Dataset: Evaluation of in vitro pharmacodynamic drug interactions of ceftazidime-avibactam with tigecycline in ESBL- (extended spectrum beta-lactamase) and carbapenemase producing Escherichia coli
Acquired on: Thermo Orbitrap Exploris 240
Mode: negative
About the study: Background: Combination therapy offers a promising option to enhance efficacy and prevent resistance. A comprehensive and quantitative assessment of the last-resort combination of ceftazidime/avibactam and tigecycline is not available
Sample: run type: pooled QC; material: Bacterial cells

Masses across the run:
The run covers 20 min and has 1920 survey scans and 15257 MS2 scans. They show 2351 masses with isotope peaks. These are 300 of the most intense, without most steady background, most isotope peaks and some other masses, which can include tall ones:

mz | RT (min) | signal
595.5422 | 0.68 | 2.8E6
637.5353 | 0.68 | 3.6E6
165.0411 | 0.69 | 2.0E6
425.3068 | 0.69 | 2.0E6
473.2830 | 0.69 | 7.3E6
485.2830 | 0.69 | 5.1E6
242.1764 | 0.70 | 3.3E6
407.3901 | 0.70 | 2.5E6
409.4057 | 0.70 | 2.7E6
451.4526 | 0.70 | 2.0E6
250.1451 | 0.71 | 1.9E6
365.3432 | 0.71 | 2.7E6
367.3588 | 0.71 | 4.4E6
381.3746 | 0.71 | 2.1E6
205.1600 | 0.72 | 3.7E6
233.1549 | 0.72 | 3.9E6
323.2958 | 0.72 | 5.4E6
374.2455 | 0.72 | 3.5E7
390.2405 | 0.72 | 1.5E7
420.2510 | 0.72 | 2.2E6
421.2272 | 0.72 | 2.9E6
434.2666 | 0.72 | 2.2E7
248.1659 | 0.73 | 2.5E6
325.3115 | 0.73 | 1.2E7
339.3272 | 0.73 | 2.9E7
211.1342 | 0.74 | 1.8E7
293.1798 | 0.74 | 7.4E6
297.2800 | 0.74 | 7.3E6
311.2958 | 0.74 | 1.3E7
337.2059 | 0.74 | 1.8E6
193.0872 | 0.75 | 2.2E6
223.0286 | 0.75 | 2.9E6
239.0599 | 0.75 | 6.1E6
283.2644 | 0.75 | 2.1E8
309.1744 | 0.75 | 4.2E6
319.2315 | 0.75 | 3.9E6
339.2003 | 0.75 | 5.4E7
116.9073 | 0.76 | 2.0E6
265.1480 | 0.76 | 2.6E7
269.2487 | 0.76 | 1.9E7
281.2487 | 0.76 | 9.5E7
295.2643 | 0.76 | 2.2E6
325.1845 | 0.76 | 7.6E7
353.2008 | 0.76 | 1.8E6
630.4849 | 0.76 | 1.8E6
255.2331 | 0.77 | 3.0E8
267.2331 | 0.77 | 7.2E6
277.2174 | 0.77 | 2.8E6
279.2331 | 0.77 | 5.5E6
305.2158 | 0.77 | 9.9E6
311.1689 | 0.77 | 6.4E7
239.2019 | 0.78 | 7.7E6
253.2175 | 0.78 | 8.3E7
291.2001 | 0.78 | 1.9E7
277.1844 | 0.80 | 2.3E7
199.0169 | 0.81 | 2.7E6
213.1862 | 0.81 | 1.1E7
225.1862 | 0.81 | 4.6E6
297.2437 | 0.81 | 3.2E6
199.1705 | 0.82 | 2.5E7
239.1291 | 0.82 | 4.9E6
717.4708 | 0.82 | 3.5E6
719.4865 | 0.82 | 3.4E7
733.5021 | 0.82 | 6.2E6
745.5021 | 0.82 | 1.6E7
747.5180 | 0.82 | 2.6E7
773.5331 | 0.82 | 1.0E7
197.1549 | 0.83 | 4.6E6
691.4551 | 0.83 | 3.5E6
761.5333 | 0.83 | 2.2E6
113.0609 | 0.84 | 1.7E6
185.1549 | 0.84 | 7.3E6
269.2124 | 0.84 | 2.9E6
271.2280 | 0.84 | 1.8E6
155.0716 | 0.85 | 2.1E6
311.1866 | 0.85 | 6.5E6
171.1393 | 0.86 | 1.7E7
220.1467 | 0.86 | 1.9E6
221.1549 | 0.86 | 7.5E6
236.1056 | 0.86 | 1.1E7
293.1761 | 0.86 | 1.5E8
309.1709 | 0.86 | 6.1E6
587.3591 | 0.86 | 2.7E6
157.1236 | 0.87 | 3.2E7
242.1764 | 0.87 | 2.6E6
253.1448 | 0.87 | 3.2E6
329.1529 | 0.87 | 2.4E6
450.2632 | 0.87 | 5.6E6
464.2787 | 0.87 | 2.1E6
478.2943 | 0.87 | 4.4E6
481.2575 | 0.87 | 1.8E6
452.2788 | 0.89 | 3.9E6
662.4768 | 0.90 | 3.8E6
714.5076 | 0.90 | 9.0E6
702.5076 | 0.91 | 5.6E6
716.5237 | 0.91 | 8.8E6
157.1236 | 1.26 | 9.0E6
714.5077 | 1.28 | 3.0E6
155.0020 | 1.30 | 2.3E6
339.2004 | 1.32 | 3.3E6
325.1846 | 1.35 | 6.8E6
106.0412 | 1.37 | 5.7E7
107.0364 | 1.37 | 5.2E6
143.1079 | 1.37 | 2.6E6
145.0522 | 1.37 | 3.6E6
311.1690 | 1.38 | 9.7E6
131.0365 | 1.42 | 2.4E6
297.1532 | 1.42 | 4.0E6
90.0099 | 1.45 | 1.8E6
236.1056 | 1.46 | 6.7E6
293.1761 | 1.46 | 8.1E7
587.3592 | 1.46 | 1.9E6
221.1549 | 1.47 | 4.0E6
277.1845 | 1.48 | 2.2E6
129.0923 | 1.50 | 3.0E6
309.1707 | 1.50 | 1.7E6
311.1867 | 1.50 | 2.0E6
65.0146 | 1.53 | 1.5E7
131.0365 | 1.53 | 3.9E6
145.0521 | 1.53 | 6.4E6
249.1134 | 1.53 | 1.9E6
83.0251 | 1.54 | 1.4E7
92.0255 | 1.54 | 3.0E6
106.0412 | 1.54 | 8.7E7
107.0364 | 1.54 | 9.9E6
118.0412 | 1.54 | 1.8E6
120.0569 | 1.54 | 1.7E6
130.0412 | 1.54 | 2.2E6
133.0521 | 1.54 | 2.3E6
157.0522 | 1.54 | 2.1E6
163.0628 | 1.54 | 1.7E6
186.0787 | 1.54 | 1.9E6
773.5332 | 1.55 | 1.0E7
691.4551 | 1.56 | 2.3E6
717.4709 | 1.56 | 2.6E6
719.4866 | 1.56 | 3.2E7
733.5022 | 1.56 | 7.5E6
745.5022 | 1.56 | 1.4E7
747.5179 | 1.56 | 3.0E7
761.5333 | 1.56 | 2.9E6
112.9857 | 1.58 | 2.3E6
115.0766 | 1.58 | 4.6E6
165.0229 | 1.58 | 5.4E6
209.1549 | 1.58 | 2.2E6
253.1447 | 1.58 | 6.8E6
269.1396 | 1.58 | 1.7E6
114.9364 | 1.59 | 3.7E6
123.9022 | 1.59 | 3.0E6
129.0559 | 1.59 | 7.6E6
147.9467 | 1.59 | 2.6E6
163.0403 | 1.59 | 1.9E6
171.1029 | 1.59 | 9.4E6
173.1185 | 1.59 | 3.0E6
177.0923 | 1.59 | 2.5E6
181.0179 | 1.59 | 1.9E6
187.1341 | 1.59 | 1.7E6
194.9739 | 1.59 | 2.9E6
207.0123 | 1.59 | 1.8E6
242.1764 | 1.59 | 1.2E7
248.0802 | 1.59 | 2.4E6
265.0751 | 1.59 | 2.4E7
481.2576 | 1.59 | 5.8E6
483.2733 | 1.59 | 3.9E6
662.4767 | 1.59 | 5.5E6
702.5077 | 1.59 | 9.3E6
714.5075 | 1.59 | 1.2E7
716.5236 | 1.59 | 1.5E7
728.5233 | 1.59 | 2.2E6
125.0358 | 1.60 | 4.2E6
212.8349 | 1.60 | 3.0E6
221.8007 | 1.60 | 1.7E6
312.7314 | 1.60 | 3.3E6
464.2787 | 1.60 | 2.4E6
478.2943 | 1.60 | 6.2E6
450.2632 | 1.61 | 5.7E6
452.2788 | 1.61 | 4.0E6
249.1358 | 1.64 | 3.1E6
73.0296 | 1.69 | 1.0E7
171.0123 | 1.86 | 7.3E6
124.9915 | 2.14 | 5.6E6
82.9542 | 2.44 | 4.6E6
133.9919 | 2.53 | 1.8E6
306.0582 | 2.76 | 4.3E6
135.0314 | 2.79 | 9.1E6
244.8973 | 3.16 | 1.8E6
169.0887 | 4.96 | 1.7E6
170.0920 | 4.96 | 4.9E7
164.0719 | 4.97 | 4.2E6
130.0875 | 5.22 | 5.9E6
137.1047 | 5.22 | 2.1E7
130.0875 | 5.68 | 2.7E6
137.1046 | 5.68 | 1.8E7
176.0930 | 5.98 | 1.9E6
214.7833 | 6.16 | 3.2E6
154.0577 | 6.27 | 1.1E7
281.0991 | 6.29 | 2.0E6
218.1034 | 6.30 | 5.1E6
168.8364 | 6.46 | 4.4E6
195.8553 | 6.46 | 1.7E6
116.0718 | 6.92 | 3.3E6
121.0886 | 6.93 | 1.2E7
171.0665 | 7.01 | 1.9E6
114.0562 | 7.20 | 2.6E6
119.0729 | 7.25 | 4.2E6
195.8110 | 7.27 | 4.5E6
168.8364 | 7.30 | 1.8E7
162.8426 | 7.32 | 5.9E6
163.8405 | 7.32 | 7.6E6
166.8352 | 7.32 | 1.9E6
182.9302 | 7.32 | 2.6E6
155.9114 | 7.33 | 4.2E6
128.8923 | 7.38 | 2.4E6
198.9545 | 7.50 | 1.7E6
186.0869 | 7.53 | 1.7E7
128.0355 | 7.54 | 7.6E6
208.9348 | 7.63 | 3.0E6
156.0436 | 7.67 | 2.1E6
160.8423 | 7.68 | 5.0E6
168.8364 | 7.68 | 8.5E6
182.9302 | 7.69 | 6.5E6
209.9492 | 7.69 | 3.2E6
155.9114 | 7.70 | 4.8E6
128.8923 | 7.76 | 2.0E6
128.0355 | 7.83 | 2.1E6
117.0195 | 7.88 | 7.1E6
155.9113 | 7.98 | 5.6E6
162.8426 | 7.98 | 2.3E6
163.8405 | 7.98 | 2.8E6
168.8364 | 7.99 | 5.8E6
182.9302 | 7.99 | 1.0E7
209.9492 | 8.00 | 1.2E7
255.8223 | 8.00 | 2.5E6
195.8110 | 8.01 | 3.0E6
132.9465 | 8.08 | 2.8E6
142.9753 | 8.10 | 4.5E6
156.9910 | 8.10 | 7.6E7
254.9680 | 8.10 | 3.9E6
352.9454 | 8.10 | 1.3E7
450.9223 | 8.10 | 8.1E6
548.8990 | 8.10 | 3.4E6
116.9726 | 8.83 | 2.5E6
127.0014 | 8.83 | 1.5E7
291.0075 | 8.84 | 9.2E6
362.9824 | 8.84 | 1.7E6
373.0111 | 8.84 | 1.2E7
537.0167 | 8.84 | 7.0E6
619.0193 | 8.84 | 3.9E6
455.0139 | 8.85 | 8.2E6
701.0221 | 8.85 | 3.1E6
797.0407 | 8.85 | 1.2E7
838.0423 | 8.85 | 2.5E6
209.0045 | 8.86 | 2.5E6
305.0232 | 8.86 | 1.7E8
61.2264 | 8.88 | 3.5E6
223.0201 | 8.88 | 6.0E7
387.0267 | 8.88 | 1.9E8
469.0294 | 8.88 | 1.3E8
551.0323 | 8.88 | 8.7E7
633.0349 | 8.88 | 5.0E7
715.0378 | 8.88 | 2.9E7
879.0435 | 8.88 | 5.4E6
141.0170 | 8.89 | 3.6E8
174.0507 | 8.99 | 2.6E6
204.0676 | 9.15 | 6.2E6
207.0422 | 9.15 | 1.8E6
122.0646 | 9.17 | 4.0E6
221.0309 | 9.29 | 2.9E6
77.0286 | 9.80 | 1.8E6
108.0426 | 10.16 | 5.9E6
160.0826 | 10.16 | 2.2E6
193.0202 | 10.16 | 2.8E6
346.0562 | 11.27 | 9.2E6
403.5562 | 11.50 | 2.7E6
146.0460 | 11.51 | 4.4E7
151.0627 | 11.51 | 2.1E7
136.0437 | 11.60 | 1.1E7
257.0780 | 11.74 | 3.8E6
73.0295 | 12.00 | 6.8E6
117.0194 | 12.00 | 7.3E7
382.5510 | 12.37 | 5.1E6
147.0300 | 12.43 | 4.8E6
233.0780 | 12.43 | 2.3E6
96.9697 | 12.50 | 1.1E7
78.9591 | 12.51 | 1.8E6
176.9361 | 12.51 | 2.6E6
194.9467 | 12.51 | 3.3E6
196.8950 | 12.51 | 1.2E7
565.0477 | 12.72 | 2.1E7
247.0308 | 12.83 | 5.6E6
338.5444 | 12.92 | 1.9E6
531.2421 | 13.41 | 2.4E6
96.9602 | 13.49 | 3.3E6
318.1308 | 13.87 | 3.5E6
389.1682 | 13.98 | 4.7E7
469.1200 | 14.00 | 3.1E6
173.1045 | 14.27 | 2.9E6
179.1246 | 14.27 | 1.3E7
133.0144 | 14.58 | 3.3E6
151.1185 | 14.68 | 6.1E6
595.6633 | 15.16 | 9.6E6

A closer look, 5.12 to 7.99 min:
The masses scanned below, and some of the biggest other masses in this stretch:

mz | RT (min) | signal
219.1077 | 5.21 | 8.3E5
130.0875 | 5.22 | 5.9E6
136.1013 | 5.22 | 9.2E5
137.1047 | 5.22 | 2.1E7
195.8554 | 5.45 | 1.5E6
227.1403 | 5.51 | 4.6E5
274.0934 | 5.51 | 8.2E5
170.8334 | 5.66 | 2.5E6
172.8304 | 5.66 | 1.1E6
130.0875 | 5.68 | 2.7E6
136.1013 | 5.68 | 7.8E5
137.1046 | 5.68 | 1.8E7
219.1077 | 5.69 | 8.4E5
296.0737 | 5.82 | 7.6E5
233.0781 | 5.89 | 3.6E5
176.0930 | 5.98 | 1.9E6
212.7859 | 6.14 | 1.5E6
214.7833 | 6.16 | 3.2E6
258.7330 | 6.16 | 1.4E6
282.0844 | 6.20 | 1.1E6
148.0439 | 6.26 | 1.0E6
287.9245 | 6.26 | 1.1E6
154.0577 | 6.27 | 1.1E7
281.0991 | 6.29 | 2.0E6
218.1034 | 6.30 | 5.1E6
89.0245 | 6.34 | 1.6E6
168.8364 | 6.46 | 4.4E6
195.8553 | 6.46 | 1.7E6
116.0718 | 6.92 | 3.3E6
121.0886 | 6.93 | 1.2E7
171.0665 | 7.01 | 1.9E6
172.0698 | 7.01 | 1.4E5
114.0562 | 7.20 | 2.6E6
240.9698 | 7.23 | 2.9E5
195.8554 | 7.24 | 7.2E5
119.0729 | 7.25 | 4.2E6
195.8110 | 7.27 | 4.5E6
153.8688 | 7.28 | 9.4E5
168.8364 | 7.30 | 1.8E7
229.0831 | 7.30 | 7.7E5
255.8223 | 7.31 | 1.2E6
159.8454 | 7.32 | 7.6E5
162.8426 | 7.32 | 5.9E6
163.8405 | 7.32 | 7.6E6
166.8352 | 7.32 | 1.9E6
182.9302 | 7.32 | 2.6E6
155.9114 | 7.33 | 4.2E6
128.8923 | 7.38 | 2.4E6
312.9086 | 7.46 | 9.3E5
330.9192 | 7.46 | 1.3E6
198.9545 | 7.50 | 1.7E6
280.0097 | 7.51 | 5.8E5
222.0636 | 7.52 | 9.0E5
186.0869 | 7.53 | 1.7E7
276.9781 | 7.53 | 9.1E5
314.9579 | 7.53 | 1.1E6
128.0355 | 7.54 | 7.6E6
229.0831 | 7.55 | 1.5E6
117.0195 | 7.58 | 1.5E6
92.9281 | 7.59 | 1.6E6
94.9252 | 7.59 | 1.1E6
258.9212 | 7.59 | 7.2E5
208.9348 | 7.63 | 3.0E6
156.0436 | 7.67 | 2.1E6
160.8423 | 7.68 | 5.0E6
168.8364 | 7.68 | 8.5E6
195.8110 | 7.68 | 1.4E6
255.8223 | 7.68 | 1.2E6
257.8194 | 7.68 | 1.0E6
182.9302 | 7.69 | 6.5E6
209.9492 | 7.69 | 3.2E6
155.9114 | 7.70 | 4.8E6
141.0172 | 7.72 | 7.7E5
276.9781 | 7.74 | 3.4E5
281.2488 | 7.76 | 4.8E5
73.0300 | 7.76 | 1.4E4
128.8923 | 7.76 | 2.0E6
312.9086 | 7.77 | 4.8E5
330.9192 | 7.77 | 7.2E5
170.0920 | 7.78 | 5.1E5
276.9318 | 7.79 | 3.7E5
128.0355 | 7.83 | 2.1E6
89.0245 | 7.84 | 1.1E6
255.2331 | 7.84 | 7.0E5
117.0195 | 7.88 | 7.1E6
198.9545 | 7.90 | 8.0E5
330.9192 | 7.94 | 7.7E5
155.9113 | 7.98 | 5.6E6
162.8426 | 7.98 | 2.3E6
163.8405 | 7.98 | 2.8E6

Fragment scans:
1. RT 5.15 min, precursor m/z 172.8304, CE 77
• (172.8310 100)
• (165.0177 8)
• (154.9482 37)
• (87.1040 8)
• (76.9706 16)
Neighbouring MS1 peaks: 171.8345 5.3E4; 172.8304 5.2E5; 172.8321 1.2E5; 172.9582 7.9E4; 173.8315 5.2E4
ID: Likely inorganic or metal-containing ion.

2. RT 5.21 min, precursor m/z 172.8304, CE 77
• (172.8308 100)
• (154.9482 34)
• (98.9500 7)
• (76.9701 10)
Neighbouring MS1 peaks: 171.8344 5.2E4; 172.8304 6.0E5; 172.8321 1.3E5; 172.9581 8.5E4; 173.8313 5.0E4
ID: Likely inorganic or metal-containing ion. This scan alone may not settle the call.

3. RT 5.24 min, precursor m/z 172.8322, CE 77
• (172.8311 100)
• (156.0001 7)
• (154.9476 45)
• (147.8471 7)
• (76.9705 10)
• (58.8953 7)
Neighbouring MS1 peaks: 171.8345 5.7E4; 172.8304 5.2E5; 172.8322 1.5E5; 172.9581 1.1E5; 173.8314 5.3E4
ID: Likely inorganic or metal-containing ion. This scan alone may not settle the call.

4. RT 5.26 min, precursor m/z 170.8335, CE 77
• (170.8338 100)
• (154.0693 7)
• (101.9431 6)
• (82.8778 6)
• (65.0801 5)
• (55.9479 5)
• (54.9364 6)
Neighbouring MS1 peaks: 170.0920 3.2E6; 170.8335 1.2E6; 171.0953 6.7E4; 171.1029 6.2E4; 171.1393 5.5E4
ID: Likely inorganic or metal-containing ion.

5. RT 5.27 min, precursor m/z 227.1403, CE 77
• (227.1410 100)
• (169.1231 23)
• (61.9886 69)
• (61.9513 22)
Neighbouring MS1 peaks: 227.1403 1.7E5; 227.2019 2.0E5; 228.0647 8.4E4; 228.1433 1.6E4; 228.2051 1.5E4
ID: Ion formula probably C11H19N2O3-. The spectrum may be mixed.
Fragment ions: m/z 169.1231 C10H17O2-; m/z 227.1410 precursor

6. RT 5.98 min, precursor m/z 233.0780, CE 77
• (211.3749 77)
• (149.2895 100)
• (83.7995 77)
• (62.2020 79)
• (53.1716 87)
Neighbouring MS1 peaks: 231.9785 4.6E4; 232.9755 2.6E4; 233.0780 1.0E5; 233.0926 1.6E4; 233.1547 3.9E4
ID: Ion formula C8H13N2O6-; adduct and structure open. This scan alone may not settle the call. Some main peaks are unassigned, so the spectrum may be mixed.

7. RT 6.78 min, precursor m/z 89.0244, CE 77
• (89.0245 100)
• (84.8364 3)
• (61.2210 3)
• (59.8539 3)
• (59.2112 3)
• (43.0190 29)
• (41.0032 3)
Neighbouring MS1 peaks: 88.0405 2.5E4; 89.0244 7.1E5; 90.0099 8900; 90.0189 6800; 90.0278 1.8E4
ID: Ion formula C3H5O3-; adduct and structure open.
Fragment ions: m/z 41.0032 C2HO-; m/z 43.0190 C2H3O-; m/z 89.0245 precursor

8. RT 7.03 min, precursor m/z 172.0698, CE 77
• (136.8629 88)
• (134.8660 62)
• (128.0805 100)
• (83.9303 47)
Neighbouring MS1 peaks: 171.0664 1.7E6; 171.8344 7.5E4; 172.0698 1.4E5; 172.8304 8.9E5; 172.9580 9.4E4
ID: Ion formula C8H11O4-; adduct and structure open. The selected precursor is its M+1 isotope peak. The spectrum may be mixed.

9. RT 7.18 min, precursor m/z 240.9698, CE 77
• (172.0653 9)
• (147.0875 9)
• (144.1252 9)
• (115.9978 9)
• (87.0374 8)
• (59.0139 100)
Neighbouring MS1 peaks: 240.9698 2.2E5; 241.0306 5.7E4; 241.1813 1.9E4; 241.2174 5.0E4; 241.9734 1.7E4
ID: Unknown.

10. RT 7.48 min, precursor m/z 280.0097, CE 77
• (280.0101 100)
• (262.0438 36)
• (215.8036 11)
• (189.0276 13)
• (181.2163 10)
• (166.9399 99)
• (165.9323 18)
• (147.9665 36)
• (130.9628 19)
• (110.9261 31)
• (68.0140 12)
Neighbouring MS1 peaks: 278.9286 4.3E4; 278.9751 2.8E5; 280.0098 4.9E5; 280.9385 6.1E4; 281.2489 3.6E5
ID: Likely inorganic or metal-containing ion.

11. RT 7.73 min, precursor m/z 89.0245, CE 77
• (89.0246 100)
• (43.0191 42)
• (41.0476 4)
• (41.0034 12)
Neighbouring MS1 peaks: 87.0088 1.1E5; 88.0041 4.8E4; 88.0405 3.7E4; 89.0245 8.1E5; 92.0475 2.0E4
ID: Ion formula C3H5O3-; adduct and structure open.
Fragment ions: m/z 41.0034 C2HO-; m/z 43.0191 C2H3O-; m/z 89.0246 precursor

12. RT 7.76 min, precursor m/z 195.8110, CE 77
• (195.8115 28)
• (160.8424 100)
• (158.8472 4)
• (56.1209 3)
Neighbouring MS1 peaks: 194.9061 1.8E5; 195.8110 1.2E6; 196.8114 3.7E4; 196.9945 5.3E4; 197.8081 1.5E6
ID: Likely inorganic or metal-containing ion.

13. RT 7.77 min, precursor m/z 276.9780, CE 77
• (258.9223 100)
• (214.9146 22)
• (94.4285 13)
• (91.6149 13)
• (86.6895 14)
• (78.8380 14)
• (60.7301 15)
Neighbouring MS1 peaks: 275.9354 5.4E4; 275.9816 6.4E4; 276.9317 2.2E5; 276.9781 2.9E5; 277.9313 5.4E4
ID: Likely inorganic or metal-containing ion. This scan alone may not settle the call.

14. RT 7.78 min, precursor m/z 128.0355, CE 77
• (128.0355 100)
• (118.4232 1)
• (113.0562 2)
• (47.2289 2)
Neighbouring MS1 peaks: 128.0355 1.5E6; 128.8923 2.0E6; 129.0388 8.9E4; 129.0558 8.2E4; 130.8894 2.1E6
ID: Ion formula C5H6NO3-; adduct and structure open. This scan alone may not settle the call.

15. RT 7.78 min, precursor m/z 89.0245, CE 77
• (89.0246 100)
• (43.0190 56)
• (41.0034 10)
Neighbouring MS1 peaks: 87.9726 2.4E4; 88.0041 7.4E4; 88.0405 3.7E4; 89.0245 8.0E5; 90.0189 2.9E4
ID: Ion formula C3H5O3-; adduct and structure open.
Fragment ions: m/z 41.0034 C2HO-; m/z 43.0190 C2H3O-; m/z 89.0246 precursor

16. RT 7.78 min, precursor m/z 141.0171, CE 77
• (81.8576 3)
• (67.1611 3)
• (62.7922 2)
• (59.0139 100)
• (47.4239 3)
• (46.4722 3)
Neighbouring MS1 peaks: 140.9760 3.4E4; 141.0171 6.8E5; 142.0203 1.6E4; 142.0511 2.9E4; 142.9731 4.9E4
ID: Ion formula probably C4H6NaO4-. This ion alone may not settle the call.
Fragment ions: m/z 59.0139 C2H3O2-

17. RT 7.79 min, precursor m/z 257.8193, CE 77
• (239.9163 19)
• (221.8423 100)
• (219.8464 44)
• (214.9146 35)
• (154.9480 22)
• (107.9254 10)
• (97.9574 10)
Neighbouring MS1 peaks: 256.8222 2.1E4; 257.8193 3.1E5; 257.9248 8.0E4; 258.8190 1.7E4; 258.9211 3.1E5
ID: Likely inorganic or metal-containing ion.

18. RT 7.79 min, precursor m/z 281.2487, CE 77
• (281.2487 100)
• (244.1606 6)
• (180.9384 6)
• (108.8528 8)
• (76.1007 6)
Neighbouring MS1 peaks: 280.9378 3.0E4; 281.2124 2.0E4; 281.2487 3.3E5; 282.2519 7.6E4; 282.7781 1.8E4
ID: Ion formula C18H33O2-; adduct and structure open.

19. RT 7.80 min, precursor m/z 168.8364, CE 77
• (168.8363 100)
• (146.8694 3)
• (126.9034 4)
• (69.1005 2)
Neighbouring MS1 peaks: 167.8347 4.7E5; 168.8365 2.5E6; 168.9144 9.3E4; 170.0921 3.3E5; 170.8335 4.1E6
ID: Likely inorganic or metal-containing ion. This scan alone may not settle the call.

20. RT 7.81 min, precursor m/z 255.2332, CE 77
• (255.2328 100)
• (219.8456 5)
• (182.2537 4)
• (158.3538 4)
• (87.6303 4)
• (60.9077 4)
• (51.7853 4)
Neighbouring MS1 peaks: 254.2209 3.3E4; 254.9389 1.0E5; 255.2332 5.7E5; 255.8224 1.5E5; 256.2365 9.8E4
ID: Ion formula C16H31O2-; adduct and structure open. This scan alone may not settle the call.

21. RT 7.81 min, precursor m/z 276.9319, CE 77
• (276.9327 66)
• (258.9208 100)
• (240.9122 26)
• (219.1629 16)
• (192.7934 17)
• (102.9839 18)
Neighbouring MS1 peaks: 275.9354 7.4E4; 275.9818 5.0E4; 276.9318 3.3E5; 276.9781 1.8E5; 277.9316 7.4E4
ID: Likely inorganic or metal-containing ion.

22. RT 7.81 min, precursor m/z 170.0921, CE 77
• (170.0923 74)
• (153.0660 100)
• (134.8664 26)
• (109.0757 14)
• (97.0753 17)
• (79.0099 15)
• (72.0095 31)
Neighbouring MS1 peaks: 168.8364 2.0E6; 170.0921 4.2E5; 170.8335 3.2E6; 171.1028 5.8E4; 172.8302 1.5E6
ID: Precursor loses NH3 to 153.0660.

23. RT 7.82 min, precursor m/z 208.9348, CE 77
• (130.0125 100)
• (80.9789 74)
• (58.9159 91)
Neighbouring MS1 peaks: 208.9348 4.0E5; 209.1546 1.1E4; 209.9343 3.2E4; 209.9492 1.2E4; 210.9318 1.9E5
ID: Likely inorganic or metal-containing ion. This scan alone may not settle the call.

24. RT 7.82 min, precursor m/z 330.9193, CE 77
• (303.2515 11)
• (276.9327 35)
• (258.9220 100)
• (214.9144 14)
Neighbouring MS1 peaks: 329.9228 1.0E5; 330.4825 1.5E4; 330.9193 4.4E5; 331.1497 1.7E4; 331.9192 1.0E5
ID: Likely inorganic or metal-containing ion.

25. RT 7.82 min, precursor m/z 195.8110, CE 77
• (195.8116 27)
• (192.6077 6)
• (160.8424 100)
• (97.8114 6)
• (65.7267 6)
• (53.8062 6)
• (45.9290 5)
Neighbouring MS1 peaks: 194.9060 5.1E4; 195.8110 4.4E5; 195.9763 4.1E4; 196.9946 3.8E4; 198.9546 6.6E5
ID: Likely inorganic or metal-containing ion. This scan alone may not settle the call.

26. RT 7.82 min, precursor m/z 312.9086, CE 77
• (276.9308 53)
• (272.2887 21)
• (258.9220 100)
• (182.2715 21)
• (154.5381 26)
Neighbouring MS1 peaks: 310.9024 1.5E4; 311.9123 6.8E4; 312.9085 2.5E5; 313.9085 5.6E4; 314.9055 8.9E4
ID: Likely inorganic or metal-containing ion. This scan alone may not settle the call.

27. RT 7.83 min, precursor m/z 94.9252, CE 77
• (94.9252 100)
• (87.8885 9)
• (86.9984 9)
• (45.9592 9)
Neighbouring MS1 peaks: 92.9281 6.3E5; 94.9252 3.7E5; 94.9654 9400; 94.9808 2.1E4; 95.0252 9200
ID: Likely inorganic or metal-containing ion. This scan alone may not settle the call.

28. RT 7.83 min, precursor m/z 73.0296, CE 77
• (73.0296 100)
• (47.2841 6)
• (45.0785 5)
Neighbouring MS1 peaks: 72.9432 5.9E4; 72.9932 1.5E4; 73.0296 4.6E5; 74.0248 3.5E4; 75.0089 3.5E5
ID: Ion formula C3H5O2-; adduct and structure open. This scan alone may not settle the call.

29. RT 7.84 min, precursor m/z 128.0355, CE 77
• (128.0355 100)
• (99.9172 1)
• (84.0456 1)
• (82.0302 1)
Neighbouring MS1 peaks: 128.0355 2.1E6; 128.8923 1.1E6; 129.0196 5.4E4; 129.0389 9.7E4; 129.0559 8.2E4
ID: Ion formula C5H6NO3-; adduct and structure open.
Fragment ions: m/z 82.0302 C4H4NO-; m/z 84.0456 C4H6NO-; m/z 128.0355 precursor

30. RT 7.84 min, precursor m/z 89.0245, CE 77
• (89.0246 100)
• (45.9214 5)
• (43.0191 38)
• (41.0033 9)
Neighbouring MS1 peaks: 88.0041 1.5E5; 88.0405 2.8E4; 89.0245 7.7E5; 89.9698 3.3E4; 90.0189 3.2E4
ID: Ion formula C3H5O3-; adduct and structure open.
Fragment ions: m/z 41.0033 C2HO-; m/z 43.0191 C2H3O-; m/z 89.0246 precursor

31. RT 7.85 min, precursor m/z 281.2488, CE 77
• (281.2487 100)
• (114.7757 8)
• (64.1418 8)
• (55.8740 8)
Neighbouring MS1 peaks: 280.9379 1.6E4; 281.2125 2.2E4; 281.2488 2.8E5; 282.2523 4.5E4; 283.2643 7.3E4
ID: Ion formula C18H33O2-; adduct and structure open. This scan alone may not settle the call.

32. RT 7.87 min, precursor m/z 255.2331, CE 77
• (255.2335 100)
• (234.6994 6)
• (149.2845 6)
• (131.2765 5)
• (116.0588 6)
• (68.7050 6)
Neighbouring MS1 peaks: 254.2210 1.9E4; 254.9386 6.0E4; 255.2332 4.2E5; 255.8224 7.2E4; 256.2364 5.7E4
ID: Ion formula C16H31O2-; adduct and structure open. This scan alone may not settle the call.

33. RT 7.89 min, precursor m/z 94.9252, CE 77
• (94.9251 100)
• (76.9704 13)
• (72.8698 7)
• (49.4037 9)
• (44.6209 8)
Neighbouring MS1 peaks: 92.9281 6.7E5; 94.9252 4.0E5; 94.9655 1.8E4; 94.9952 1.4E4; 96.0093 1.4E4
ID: Likely inorganic or metal-containing ion. This scan alone may not settle the call.

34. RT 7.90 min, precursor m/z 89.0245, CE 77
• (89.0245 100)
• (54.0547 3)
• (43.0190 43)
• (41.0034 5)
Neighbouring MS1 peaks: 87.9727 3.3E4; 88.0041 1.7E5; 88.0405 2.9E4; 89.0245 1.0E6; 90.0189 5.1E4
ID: Ion formula C3H5O3-; adduct and structure open.
Fragment ions: m/z 41.0034 C2HO-; m/z 43.0190 C2H3O-; m/z 89.0245 precursor

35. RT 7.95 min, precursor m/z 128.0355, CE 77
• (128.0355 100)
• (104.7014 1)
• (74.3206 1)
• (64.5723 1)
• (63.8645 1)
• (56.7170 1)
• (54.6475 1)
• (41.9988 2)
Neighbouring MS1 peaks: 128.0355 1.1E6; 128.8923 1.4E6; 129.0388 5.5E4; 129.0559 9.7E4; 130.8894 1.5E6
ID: Ion formula C5H6NO3-; adduct and structure open. This scan alone may not settle the call.

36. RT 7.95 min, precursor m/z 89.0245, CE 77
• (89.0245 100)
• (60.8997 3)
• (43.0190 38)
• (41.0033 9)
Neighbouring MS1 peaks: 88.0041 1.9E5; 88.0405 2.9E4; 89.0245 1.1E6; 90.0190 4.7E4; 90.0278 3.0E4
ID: Ion formula C3H5O3-; adduct and structure open.
Fragment ions: m/z 41.0033 C2HO-; m/z 43.0190 C2H3O-; m/z 89.0245 precursor

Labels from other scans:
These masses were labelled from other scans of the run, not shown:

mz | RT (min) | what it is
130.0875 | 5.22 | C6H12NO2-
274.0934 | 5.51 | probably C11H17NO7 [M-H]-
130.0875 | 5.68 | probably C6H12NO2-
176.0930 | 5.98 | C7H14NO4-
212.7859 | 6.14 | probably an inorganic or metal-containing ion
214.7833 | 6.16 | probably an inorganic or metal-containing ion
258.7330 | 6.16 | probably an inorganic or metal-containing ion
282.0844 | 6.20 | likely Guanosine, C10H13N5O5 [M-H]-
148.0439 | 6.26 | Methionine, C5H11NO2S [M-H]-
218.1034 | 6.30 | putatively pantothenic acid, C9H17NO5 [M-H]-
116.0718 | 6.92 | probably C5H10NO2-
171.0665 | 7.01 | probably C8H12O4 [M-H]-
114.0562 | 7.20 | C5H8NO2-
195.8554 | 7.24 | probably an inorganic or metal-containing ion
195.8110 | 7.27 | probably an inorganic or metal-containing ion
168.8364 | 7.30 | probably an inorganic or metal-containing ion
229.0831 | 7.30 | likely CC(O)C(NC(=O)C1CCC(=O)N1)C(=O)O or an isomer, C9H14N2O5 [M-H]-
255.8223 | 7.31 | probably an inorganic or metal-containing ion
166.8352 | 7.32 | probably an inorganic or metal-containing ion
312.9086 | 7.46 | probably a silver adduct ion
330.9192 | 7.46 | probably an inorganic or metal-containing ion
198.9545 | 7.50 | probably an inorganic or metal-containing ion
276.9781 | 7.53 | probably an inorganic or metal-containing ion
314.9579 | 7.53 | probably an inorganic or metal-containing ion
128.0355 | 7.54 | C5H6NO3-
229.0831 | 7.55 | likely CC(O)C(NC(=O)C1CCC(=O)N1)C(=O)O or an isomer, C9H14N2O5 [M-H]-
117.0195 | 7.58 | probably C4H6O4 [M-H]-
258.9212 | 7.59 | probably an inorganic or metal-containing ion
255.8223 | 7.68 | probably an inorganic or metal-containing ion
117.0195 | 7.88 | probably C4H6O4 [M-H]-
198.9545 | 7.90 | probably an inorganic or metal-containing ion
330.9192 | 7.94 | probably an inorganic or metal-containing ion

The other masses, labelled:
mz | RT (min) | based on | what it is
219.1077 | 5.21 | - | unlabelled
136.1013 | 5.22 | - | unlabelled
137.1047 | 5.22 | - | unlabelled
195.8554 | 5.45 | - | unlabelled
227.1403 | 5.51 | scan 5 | tentatively C11H19N2O3- (the spectrum may be mixed)
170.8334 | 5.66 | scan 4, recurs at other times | probably an inorganic or metal-containing ion (perhaps background, or a peak's tail)
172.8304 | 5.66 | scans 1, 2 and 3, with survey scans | probably an isotope peak of 170.8334
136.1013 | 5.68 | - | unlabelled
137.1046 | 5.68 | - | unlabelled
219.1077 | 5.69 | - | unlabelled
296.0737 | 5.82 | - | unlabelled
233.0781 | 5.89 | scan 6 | probably C8H13N2O6- (the spectrum may be mixed)
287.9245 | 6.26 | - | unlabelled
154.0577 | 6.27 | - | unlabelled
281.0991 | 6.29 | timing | probably [M+NO3]- of the molecule that gives 218.1034 (putatively pantothenic acid)
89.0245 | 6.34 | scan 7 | C3H5O3-
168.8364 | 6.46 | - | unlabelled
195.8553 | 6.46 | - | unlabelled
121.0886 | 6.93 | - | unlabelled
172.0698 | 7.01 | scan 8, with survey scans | probably an isotope peak of 171.0665
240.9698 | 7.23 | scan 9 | unlabelled
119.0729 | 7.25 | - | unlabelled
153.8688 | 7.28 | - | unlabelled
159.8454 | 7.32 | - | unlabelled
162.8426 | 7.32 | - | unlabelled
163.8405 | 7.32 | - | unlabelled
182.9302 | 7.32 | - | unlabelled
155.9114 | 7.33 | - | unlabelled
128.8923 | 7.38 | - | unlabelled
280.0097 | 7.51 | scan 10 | probably an inorganic or metal-containing ion
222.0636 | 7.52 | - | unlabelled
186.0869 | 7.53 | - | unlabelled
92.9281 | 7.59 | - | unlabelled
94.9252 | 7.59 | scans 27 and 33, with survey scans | probably an isotope peak of 92.9281
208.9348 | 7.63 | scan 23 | probably an inorganic or metal-containing ion
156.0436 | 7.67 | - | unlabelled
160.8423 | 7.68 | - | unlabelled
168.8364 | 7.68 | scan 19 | probably an inorganic or metal-containing ion
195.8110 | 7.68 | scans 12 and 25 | probably an inorganic or metal-containing ion
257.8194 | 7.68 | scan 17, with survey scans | probably an isotope peak of 255.8223
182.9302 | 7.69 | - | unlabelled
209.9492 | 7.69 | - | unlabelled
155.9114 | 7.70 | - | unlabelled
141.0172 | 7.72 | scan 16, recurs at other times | tentatively C4H6NaO4- (perhaps background, or a peak's tail)
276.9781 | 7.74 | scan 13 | probably an inorganic or metal-containing ion
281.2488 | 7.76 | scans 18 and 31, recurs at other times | probably C18H33O2- (perhaps background, or a peak's tail)
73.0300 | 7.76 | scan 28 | probably C3H5O2-
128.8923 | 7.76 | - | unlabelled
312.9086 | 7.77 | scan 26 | probably an inorganic or metal-containing ion
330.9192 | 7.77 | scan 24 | probably an inorganic or metal-containing ion
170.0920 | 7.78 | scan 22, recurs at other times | unlabelled (perhaps background, or a peak's tail)
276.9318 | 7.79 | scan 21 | probably an inorganic or metal-containing ion
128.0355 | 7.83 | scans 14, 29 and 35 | probably C5H6NO3-
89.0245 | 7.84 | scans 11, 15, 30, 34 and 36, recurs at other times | C3H5O3- (perhaps background, or a peak's tail)
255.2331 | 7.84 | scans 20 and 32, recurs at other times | probably C16H31O2- (perhaps background, or a peak's tail)
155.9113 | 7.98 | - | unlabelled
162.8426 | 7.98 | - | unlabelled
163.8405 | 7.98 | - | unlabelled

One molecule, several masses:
- At 6.30 min, 2 masses probably come from one molecule, putatively pantothenic acid (C9H17NO5): 218.1034 [M-H]- and 281.0991 [M+NO3]-.